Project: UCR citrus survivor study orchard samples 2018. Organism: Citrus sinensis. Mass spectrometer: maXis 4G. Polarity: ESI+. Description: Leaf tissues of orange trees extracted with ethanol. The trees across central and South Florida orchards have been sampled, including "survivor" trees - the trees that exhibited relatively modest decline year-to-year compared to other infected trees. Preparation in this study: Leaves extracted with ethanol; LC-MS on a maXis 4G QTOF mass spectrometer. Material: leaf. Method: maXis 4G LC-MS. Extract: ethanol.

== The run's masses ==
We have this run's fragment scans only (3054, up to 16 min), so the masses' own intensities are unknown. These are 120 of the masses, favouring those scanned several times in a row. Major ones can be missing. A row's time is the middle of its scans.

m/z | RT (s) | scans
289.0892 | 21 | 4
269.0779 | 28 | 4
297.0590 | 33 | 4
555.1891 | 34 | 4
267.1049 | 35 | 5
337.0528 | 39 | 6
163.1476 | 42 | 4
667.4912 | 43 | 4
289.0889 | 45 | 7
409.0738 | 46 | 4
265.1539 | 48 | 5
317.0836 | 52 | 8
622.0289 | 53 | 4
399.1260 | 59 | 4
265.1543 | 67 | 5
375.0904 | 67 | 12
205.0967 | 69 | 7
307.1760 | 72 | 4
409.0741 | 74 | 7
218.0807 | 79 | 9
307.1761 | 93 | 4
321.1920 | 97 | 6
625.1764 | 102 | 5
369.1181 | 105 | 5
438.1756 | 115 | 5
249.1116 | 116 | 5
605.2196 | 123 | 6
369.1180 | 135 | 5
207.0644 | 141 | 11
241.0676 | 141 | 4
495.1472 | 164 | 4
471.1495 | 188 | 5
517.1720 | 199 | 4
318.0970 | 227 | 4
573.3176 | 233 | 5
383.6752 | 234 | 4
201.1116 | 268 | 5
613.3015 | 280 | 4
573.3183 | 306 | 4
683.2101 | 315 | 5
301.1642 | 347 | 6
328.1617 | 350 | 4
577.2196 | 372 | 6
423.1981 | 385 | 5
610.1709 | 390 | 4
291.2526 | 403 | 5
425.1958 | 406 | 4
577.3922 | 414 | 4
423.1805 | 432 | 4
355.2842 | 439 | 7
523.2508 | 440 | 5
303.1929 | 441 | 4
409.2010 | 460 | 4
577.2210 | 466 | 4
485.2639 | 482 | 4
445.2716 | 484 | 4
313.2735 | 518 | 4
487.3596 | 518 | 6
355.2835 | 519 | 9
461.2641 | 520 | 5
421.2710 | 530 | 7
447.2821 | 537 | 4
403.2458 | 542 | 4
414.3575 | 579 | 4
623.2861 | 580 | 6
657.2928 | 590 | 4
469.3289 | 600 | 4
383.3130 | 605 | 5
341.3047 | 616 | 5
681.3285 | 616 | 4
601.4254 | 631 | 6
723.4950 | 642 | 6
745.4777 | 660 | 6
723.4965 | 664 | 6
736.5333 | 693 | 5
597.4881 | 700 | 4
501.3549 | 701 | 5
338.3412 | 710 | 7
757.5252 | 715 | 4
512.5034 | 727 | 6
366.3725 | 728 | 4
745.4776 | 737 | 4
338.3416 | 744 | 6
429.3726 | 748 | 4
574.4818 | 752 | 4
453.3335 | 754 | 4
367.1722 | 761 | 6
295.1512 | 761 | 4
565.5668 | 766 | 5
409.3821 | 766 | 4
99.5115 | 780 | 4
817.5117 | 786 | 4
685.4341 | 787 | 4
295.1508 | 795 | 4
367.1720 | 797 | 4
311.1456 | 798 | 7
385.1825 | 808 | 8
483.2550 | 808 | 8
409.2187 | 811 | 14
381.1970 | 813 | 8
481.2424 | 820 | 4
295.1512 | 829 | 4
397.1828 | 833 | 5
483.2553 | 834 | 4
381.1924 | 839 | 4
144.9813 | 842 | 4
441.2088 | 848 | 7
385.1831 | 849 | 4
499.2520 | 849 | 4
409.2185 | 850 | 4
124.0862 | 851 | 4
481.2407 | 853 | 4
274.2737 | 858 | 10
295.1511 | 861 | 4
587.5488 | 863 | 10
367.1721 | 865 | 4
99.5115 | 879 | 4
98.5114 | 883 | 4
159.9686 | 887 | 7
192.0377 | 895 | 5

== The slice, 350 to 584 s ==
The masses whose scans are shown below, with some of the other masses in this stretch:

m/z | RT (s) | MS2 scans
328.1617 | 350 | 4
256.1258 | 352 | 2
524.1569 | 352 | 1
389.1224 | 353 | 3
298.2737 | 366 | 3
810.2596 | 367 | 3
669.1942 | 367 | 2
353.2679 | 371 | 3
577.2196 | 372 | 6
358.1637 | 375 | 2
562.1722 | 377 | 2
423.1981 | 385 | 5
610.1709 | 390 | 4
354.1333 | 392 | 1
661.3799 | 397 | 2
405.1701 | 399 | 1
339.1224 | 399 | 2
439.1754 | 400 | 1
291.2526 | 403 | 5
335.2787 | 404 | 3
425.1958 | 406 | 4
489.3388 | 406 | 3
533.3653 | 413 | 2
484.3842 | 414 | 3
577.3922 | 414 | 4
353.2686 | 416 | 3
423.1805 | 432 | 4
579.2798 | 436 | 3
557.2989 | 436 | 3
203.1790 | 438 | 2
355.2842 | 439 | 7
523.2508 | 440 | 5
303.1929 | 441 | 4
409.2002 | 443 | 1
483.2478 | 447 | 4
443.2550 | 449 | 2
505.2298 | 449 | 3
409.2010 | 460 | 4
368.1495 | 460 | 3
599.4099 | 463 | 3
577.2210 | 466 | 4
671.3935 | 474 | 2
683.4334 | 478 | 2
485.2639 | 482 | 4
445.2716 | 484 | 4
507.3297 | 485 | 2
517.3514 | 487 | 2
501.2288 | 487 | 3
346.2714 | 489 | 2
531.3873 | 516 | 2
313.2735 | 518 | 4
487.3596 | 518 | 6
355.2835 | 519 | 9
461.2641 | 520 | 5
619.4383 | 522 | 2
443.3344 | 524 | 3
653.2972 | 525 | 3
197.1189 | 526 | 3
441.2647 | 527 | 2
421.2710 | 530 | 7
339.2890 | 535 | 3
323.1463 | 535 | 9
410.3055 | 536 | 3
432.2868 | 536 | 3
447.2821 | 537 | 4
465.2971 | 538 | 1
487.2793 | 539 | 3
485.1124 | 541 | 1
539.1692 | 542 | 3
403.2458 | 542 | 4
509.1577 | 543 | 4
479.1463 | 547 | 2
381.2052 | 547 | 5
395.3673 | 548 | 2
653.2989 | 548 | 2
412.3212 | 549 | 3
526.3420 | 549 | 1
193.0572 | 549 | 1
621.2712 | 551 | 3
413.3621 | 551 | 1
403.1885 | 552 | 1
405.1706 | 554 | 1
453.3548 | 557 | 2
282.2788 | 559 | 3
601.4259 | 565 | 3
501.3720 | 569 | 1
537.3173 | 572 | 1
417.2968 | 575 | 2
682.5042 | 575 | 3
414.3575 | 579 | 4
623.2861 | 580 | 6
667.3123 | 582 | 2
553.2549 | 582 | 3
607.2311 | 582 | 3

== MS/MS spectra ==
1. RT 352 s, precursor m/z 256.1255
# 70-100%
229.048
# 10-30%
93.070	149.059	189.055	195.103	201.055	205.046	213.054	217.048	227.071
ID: Ion formula probably C13H19O5+. What was isolated is the M+1 isotope of that ion.

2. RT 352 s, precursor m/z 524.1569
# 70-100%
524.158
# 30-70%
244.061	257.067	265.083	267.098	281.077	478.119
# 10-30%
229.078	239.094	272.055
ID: No confident formula. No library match.

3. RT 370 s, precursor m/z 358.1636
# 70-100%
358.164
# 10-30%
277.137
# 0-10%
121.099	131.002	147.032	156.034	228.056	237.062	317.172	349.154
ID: No confident formula. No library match.

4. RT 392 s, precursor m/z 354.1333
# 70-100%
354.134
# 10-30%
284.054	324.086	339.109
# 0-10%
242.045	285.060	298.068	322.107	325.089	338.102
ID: The ion is C20H20NO5+.
Peaks: 354.134 = C20H20NO5+ precursor; 339.109 = C19H17NO5+•; 338.102 = C19H16NO5+ loss of CH4; 324.086 = C18H14NO5+ loss of C2H6; 322.107 = C19H16NO4+ loss of CH4O; 284.054 = C15H10NO5+ loss of C5H10; 242.045 = C13H8NO4+ loss of C7H12O

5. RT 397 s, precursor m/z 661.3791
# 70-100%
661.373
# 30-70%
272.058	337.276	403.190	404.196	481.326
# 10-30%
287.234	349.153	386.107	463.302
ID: Ion formula probably C33H57O13+. This scan alone may not settle the call.

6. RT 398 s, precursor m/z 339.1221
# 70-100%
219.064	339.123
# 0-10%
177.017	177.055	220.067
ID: C20H19O5+; most likely C20H18O5 as [M+H]+. No structure assigned.
Peaks: 339.123 = C20H19O5+ precursor; 219.064 = C12H11O4+ loss of C8H8O; 177.017 = C9H5O4+ loss of C11H14O
Structure candidates for C20H18O5 [M+H]+, most likely first: CC1(C)C=Cc2c(cc(O)c(C(=O)C=Cc3ccc(O)cc3)c2O)O1: 0.09; CC1(C)C=Cc2c(cc(O)c3c2OC(c2ccc(O)cc2)CC3=O)O1: 0.04; none of these: 0.87

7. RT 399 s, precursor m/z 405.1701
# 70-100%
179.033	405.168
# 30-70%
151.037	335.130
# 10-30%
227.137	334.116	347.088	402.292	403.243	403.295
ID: Formula candidates: C17H30ClN4O3S+, score 0.81. Top candidate: [M+H]+ of C17H29ClN4O3S. Assuming C17H30ClN4O3S+: fragment formulas: 335.130 C13H24ClN4O2S+, 179.033 C4H8ClN4O2+. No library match.

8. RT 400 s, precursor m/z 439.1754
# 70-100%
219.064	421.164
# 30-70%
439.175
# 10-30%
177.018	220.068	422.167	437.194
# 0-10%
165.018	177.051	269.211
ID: C25H27O7+; most likely C25H26O7 as [M+H]+. No structure assigned.
Peaks: 439.175 = C25H27O7+ precursor; 421.164 = C25H25O6+ loss of H2O; 219.064 = C12H11O4+; 177.018 = C9H5O4+; 165.018 = C8H5O4+

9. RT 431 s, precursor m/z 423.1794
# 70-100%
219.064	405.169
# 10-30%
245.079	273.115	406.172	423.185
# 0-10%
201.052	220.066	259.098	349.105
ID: C25H27O6+; most likely C25H26O6 as [M+H]+. No structure assigned. Class: Flavonoids.
Peaks: 405.169 = C25H25O5+ loss of H2O; 349.105 = C21H17O5+ loss of C4H10O; 245.079 = C14H13O4+ loss of C11H14O2; 219.064 = C12H11O4+
Structure candidates for C25H26O6 [M+H]+, most likely first: C=C(C)C(O)Cc1cc(C2CC(=O)c3c(O)cc4c(c3O2)C=CC(C)(C)O4)ccc1O (in silico): 0.15; none of these: 0.85

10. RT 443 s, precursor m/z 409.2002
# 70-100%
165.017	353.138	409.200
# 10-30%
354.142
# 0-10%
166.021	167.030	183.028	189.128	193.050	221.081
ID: C25H29O5+; most likely C25H28O5 as [M+H]+. No structure assigned. Class: Flavonoids.
Peaks: 409.200 = C25H29O5+ precursor; 353.138 = C21H21O5+ loss of C4H8; 221.081 = C12H13O4+ loss of C13H16O; 183.028 = C8H7O5+; 165.017 = C8H5O4+
Structure candidates for C25H28O5 [M+H]+, most likely first: CC(C)=CCc1cc(C2COc3cc(O)c(CC=C(C)C)c(O)c3C2=O)ccc1O: 0.15; Euchrenone a16, CC(C)=CCc1c(O)cc(O)c2c1OC(c1ccc3c(c1)CCC(C)(C)O3)CC2=O: 0.07; Euchrestaflavanone A, CC(C)=CCc1cc(C2CC(=O)c3c(O)cc(O)c(CC=C(C)C)c3O2)ccc1O: 0.07; none of these: 0.71

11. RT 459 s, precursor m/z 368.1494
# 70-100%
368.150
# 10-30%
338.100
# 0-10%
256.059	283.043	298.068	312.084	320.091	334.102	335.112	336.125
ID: C21H22NO5+; most likely C21H21NO5 as [M+H]+. No structure assigned. This scan alone may not settle the call.
Peaks: 368.150 = C21H22NO5+ precursor; 338.100 = C19H16NO5+ loss of C2H6; 320.091 = C19H14NO4+; 256.059 = C14H10NO4+ loss of C7H12O

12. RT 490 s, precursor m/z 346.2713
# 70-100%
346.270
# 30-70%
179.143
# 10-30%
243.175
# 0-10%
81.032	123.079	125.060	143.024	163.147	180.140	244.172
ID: The ion is C20H37NNaO2+. This ion alone may not settle the call.
Peaks: 346.270 = C20H37NNaO2+ precursor; 179.143 = C12H19O+ loss of C8H18NNaO; 163.147 = C12H19+ loss of C8H18NNaO2; 125.060 = C7H9O2+; 123.079 = C8H11O+; 81.032 = C3H6NaO+

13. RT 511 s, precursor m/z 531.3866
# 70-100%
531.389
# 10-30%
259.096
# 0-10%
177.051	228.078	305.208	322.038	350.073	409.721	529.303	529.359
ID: No confident formula. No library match.

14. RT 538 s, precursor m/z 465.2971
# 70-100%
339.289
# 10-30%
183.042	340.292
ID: C23H46O7P+; most likely C23H45O7P as [M+H]+. No structure assigned.

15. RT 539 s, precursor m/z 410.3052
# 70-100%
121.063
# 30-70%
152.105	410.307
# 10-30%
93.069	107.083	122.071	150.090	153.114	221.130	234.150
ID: By mass alone: 122.071 C6H8N3+, 93.069 C7H9+. No confident formula. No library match.

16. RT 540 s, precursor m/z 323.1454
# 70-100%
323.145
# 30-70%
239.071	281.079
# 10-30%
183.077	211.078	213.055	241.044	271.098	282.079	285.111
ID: No confident formula. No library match.

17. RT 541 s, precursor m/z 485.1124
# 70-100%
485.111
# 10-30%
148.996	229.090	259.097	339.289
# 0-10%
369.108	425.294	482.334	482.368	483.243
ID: Ion formula probably C23H21F3N2NaO3S+. This ion alone may not settle the call.

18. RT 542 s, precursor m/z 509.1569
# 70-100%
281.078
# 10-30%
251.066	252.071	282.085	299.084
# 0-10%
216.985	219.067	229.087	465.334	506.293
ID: C29H26NaO7+; most likely C29H26O7 as [M+Na]+. No structure assigned. This scan alone may not settle the call.
Peaks: 282.085 = C15H15NaO4+•; 281.078 = C15H14NaO4+

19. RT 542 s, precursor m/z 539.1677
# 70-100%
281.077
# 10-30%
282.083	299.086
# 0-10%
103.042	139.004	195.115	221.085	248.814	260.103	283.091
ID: Ion formula probably C30H28NaO8+.
Peaks: 281.077 = C15H14NaO4+; 195.115 = C15H15+

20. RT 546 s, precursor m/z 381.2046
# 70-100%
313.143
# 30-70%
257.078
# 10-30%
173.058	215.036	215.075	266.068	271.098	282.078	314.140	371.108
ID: Ion formula probably C24H29O4+. This scan alone may not settle the call.

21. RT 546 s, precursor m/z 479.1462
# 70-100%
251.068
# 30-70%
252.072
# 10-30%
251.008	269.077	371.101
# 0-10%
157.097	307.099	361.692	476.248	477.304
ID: The ion is C28H24NaO6+. This scan alone may not settle the call.
Peaks: 269.077 = C14H14NaO4+; 251.068 = C14H12NaO3+

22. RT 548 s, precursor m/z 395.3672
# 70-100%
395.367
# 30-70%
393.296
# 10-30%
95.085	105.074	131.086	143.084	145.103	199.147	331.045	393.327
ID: Ion formula probably C29H47+. This spectrum alone may not be enough to confirm it.

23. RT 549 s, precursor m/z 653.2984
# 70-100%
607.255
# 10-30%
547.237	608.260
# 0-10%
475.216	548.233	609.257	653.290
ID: C37H41N4O7+; most likely C37H40N4O7 as [M+H]+. No structure assigned.

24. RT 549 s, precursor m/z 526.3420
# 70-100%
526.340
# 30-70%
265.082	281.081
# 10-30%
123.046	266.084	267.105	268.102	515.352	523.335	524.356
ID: No confident formula. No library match.

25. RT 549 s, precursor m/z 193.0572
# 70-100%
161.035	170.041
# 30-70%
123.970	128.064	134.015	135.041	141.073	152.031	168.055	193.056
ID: No confident formula. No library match.

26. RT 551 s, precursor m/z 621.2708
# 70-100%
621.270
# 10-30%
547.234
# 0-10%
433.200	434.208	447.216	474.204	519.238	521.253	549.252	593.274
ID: Neutral losses: CO to 593.274. No confident formula. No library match.

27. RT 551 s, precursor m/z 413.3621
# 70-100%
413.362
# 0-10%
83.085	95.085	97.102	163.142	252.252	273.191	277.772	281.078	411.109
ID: Ion formula probably C25H49O4+.

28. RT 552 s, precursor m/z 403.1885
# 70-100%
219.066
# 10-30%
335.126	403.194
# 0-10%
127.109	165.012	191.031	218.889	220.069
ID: Ion formula probably C24H28NaO4+. This scan alone may not settle the call.

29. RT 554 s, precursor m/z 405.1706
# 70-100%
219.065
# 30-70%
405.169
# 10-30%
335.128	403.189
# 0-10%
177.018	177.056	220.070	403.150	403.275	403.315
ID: Ion formula probably C25H25O5+. This scan alone may not settle the call.
Peaks: 405.169 = C25H25O5+ precursor; 219.065 = C12H11O4+ loss of C13H14O; 177.018 = C9H5O4+

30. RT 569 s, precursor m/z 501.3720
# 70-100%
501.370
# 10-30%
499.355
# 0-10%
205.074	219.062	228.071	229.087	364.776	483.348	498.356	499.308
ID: No confident formula. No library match.

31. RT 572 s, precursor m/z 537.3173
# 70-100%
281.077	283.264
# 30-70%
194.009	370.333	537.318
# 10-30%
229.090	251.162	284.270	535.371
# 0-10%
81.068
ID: Ion formula probably C31H46NaO6+.

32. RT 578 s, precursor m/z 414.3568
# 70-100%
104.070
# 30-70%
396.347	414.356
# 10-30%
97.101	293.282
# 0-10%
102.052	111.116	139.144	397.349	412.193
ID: The ion is C24H48NO4+. Class: Carboxylic acids and derivatives.
Peaks: 414.356 = C24H48NO4+ precursor; 293.282 = C20H37O+ loss of C4H11NO3; 111.116 = C8H15+; 104.070 = C4H10NO2+; 97.101 = C7H13+

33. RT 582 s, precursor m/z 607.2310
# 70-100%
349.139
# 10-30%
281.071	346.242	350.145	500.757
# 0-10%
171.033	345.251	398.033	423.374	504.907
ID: No confident formula. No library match.

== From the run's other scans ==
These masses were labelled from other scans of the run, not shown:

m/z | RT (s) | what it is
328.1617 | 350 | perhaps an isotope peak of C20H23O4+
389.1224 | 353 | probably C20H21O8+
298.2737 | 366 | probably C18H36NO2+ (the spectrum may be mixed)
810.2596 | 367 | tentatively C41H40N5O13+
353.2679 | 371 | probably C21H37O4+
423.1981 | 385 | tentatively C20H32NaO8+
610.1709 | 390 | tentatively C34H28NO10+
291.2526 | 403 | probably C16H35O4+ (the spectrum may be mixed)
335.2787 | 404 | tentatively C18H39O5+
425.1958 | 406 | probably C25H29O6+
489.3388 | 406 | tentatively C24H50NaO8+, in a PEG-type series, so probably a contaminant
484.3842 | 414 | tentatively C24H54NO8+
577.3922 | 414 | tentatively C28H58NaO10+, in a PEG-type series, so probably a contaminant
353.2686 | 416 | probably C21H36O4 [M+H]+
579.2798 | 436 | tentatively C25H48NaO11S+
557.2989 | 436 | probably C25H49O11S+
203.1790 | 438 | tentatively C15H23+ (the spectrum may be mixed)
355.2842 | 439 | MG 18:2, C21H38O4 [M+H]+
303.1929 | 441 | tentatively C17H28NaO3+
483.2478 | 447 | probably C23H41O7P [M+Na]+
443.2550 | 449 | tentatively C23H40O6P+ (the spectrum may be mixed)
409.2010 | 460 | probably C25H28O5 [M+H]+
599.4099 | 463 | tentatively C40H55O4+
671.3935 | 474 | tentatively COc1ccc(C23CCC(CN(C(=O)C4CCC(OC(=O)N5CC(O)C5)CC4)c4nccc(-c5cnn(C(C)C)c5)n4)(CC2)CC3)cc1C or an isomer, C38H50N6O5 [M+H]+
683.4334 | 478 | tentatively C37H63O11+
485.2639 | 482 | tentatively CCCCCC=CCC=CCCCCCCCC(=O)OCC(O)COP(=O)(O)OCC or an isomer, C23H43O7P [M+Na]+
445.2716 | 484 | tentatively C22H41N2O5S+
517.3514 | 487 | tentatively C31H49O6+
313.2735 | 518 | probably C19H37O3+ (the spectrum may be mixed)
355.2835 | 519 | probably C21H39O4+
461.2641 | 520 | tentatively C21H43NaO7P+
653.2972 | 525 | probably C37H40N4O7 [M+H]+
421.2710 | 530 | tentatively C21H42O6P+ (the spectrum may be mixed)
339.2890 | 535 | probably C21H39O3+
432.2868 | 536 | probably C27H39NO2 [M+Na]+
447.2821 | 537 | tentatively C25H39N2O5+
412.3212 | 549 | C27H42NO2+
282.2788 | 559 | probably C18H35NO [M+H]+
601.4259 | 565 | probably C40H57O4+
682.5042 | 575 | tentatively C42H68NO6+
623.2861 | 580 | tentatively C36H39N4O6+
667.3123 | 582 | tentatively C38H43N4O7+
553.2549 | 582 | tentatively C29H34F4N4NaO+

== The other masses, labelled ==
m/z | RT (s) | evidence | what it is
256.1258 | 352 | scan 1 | perhaps an isotope peak of C13H19O5+
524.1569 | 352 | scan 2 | unknown
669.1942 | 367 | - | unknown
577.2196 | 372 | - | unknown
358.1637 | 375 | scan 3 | unknown
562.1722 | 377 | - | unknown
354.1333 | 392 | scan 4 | C20H20NO5+
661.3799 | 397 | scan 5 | tentatively C33H57O13+
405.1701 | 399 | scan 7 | unknown
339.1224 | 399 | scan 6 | probably C20H18O5 [M+H]+
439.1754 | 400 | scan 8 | probably C25H26O7 [M+H]+
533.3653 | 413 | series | likely a PEG-type polymer or detergent, one of a series 44.026 Da apart in neutral mass
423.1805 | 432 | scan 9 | probably C25H26O6 [M+H]+
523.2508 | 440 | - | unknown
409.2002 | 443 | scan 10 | probably C25H28O5 [M+H]+
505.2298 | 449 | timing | probably [M+2Na-H]+ of the molecule that gives 483.2478 (C23H41O7P)
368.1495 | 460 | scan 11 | probably C21H21NO5 [M+H]+
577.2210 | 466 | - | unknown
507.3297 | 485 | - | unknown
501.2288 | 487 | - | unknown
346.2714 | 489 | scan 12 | probably C20H37NNaO2+
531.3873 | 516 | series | likely a PEG-type polymer or detergent, one of a series 44.026 Da apart in neutral mass
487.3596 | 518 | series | likely a PEG-type polymer or detergent, one of a series 44.026 Da apart in neutral mass
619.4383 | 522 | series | likely a PEG-type polymer or detergent, one of a series 44.026 Da apart in neutral mass
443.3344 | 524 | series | likely a PEG-type polymer or detergent, one of a series 44.026 Da apart in neutral mass
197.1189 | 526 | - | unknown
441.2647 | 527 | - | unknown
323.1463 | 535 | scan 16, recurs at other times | unknown (perhaps background, or a peak's tail)
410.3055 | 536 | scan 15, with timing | probably [M+H]+ of the molecule that gives 432.2868 (C27H39NO2)
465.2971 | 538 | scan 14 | probably C23H45O7P [M+H]+
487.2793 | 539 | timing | probably [M+Na]+ of the molecule that gives 465.2971 (C23H45O7P)
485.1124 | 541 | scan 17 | tentatively C23H21F3N2NaO3S+
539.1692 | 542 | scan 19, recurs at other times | tentatively C30H28NaO8+ (perhaps background, or a peak's tail)
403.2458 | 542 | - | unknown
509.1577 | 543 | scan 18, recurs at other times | probably C29H26O7 [M+Na]+ (perhaps background, or a peak's tail)
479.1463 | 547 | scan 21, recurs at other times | probably C28H24NaO6+ (perhaps background, or a peak's tail)
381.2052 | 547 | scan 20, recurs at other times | tentatively C24H29O4+ (perhaps background, or a peak's tail)
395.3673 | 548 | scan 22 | tentatively C29H47+
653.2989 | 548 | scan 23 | probably C37H40N4O7 [M+H]+
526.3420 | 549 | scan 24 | unknown
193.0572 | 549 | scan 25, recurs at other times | unknown (perhaps background, or a peak's tail)
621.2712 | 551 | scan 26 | unknown
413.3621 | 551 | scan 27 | tentatively C25H49O4+
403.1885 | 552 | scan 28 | tentatively C24H28NaO4+
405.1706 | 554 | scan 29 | tentatively C25H25O5+
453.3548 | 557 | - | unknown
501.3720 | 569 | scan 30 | unknown
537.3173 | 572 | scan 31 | tentatively C31H46NaO6+
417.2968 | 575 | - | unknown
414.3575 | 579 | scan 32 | C24H48NO4+
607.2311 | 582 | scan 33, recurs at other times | unknown (perhaps background, or a peak's tail)

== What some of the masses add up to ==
- At 447 s, 2 masses probably come from one molecule, C23H41O7P: 483.2478 [M+Na]+ and 505.2298 [M+2Na-H]+.
- At 536 s, 2 masses probably come from one molecule, C27H39NO2: 432.2868 [M+Na]+ and 410.3055 [M+H]+.
- At 538 s, 2 masses probably come from one molecule, C23H45O7P: 465.2971 [M+H]+ and 487.2793 [M+Na]+.